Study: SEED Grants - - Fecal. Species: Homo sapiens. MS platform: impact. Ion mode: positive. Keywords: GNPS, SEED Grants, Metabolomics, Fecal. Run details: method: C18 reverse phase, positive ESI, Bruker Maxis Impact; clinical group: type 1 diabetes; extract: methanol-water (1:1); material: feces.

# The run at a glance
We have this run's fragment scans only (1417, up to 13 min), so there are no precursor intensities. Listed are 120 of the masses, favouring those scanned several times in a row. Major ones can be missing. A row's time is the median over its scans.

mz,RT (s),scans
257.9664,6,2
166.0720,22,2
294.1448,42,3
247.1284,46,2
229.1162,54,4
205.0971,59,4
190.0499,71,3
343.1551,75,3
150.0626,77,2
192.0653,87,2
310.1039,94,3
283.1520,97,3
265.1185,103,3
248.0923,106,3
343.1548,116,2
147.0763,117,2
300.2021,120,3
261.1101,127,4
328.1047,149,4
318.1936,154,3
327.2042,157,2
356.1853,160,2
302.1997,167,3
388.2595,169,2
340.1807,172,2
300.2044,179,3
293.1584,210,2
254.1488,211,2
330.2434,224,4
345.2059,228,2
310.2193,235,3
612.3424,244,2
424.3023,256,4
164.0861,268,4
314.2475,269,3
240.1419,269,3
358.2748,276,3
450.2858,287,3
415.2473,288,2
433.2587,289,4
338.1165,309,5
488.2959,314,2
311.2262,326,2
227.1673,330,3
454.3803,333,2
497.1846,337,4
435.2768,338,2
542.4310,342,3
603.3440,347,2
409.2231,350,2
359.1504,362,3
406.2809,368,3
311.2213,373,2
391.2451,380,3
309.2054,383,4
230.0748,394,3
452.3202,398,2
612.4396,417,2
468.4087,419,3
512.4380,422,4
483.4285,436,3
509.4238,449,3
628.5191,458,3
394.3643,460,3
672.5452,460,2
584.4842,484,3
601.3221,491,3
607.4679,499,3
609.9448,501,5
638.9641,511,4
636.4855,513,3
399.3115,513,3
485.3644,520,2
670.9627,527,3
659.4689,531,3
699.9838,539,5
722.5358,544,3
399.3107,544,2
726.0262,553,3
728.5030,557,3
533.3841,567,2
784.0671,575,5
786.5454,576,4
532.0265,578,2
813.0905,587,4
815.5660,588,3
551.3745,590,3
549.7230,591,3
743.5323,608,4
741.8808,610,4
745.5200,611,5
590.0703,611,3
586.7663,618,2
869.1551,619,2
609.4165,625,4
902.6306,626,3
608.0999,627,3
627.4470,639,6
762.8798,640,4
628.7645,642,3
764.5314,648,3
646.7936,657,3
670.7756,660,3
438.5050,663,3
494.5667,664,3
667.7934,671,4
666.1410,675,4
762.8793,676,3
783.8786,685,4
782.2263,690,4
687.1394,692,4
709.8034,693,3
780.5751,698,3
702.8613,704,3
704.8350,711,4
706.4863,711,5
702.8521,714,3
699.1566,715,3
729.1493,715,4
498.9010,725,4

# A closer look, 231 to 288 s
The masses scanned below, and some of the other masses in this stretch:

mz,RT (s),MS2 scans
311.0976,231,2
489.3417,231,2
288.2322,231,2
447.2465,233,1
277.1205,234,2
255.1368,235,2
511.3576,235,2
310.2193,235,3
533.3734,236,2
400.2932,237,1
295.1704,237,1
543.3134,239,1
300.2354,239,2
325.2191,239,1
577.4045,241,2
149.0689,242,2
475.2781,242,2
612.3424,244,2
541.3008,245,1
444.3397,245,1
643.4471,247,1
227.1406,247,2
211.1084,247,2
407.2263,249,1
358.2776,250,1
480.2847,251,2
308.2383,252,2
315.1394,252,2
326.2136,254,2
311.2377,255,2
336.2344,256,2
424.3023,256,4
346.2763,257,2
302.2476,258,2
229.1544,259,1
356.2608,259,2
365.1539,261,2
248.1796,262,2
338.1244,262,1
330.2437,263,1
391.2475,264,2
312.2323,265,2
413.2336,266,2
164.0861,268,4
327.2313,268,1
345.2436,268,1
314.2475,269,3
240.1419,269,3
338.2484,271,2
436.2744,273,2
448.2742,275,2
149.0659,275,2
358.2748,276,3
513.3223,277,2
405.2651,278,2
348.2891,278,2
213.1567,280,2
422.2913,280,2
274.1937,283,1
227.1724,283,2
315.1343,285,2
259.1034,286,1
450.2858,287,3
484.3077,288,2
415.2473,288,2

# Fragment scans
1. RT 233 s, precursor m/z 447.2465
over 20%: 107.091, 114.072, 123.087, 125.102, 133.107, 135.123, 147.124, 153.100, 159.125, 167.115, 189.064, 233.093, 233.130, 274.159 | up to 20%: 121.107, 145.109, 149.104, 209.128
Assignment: By mass alone: 147.124 C5H15N4O+.

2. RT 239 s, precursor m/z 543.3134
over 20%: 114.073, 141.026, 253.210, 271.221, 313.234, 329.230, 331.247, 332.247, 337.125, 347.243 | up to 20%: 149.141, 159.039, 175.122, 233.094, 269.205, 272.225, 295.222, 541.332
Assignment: By mass alone: 149.141 C5H17N4O+.

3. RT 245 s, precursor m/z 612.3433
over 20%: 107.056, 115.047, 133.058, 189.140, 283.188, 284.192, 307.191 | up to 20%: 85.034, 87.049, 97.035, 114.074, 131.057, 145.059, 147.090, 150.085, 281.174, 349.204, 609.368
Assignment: By mass alone: 145.059 C5H9N2O3+.

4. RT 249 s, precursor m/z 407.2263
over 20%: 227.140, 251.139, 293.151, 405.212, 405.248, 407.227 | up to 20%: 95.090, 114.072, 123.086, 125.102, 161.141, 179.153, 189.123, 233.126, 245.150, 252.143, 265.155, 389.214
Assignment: Precursor loses H2O to 389.214. By mass alone: 161.141 C6H17N4O+.

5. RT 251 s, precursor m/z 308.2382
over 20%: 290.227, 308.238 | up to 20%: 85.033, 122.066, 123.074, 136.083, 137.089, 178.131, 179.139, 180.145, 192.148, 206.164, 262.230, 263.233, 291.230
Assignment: Precursor loses H2O to 290.227, CH2O2 to 262.230.

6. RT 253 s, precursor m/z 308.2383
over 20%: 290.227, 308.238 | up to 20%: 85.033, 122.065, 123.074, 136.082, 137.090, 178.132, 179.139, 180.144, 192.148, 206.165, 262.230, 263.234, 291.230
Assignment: Precursor loses H2O to 290.227, CH2O2 to 262.230.

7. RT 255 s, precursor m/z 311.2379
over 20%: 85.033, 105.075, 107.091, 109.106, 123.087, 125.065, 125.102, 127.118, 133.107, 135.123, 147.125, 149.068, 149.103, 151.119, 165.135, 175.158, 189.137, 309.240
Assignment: By mass alone: 147.125 C5H15N4O+.

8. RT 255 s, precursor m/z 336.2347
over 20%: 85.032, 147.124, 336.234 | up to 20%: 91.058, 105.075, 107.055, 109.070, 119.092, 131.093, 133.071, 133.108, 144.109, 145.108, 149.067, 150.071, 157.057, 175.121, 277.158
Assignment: Precursor loses C3H9N to 277.158. By mass alone: 147.124 C5H15N4O+.

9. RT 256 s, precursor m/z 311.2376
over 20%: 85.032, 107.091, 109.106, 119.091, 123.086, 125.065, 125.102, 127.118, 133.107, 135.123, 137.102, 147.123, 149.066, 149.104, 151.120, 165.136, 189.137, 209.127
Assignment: By mass alone: 147.123 C5H15N4O+.

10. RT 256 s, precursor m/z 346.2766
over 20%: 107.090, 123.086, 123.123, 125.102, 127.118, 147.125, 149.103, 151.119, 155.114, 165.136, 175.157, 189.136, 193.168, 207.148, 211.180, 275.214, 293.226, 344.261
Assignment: No annotation.

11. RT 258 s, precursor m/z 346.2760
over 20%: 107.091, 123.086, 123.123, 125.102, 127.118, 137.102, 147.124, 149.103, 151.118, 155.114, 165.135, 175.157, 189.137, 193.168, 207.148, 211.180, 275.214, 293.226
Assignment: Tentative composition C22H36NO2+. This spectrum alone may not be enough to confirm it. Much of the strong signal is not assigned to this ion.

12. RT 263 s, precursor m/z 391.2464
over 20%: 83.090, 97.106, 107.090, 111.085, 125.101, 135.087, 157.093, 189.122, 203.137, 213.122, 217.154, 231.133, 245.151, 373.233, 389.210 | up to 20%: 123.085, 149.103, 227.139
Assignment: Tentative composition C21H36NaO5+. Another ion of the same compound would help confirm this.

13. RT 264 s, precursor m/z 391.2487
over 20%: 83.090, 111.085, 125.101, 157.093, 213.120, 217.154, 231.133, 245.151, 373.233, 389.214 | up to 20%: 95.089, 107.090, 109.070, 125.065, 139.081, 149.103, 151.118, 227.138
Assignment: Tentative composition C21H36NaO5+. Another ion of the same compound would help confirm this.

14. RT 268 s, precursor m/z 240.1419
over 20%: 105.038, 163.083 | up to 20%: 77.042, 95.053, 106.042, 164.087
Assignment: Candidate ion formulas, none certain: C13H22NOS+, score 0.26.

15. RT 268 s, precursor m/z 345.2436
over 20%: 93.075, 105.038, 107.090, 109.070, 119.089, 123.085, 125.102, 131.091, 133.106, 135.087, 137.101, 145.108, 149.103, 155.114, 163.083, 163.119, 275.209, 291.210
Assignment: Precursor loses 3 H2O to 291.210.

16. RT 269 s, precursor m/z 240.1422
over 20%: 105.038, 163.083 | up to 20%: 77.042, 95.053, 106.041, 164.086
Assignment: Candidate ion formulas, none certain: C13H22NOS+, score 0.20.

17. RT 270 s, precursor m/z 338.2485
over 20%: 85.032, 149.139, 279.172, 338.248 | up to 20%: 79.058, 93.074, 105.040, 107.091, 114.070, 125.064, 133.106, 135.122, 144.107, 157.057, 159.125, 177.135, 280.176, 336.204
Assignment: Precursor loses C3H9N to 279.172. By mass alone: 149.139 C5H17N4O+.

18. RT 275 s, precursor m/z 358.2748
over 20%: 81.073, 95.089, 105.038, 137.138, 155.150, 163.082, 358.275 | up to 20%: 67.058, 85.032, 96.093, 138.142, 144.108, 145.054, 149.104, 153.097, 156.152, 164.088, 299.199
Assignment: Tentative composition C21H37NNaO2+. Another ion of the same compound would help confirm this. Much of the strong signal is not assigned to this ion.

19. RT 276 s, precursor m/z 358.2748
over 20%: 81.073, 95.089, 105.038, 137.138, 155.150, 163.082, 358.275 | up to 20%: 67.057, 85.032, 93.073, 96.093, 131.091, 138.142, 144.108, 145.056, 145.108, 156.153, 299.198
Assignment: Tentative composition C21H37NNaO2+. Another ion of the same compound would help confirm this. Much of the strong signal is not assigned to this ion.

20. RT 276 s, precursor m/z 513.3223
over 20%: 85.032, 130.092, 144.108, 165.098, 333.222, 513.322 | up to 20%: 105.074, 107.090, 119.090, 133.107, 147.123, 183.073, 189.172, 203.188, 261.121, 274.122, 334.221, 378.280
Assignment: By mass alone: 147.123 C5H15N4O+.

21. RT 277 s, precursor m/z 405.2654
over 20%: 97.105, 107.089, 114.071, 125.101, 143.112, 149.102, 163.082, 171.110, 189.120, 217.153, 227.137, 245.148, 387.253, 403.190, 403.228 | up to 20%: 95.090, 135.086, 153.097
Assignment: Tentative composition C24H37O5+. This scan alone may not settle the call. Much of the strong signal is not assigned to this ion.

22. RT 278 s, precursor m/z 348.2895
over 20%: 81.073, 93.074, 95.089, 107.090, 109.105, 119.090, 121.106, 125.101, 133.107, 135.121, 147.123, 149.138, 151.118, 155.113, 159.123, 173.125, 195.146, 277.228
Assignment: By mass alone: 147.123 C5H15N4O+.

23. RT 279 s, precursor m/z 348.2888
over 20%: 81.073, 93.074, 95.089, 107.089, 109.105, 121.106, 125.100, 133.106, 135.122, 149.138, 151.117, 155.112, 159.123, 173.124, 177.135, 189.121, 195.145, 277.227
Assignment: No confident match or formula.

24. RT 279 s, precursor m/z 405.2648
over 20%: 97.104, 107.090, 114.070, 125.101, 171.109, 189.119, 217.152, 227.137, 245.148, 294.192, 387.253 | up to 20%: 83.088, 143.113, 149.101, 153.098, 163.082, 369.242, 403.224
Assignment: Tentative composition C24H37O5+. This scan alone may not settle the call. Much of the strong signal is not assigned to this ion.

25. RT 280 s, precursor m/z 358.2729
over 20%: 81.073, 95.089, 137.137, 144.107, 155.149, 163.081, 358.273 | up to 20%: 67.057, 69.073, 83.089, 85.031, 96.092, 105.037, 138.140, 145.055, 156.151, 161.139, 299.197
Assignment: Tentative composition C21H37NNaO2+. Another ion of the same compound would help confirm this. Much of the strong signal is not assigned to this ion.

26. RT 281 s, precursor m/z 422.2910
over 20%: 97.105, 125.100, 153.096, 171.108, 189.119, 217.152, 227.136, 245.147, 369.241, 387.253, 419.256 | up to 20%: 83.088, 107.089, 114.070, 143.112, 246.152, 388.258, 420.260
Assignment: Tentative composition C24H40NO5+. This spectrum alone may not be enough to confirm it. Much of the strong signal is not assigned to this ion.

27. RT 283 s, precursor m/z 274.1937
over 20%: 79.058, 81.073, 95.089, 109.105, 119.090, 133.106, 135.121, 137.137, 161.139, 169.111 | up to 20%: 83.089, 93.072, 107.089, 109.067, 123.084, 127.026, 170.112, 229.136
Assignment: Precursor loses C2H7N to 229.136. By mass alone: 161.139 C6H17N4O+.

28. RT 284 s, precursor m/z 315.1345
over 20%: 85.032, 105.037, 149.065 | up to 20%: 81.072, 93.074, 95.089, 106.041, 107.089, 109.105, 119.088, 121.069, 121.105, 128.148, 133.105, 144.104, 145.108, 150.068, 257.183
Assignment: Tentative composition C17H19N2O4+. This spectrum alone may not be enough to confirm it. Much of the strong signal is not assigned to this ion.

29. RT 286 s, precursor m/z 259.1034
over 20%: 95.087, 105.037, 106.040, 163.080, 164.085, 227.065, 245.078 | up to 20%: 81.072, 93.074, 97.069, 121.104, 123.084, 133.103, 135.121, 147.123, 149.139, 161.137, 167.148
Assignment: By mass alone: 147.123 C5H15N4O+.

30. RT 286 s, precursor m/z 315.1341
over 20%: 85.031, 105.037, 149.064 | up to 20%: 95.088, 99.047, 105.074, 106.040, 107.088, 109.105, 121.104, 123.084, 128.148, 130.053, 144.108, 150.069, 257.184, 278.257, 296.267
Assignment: Tentative composition C17H19N2O4+. This spectrum alone may not be enough to confirm it. Much of the strong signal is not assigned to this ion.

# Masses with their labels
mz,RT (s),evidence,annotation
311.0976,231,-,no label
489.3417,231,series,"probably a PEG-type polymer or detergent, in a series 44.026 Da apart in neutral mass"
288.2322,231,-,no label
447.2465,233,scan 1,no label
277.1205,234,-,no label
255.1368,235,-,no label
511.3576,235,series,"probably a PEG-type polymer or detergent, in a series 44.026 Da apart in neutral mass"
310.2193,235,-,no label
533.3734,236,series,"probably a PEG-type polymer or detergent, in a series 44.026 Da apart in neutral mass"
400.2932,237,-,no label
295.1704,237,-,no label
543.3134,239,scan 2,no label
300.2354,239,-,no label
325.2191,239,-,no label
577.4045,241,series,"probably a PEG-type polymer or detergent, in a series 44.026 Da apart in neutral mass"
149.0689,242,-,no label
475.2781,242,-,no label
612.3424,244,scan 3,no label
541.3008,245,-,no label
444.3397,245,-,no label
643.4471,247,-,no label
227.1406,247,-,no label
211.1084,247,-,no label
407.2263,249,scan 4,no label
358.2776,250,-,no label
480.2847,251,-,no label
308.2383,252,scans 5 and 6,no label
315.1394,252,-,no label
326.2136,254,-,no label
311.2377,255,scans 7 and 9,no label
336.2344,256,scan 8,no label
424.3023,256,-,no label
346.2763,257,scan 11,tentatively C22H36NO2+ (the spectrum may be mixed)
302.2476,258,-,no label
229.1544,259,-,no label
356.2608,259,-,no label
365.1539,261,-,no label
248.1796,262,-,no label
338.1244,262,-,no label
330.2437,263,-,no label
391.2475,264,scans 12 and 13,tentatively C21H36NaO5+
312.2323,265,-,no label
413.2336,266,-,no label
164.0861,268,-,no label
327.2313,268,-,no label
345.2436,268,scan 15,no label
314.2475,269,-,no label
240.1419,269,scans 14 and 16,no label
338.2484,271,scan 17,no label
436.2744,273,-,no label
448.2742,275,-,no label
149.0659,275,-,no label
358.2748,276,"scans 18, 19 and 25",tentatively C21H37NNaO2+ (the spectrum may be mixed)
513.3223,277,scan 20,no label
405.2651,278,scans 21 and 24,tentatively C24H37O5+ (the spectrum may be mixed)
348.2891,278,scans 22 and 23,no label
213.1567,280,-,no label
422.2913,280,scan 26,tentatively C24H40NO5+ (the spectrum may be mixed)
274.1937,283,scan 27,no label
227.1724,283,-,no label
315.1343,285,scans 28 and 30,tentatively C17H19N2O4+ (the spectrum may be mixed)
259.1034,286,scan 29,no label
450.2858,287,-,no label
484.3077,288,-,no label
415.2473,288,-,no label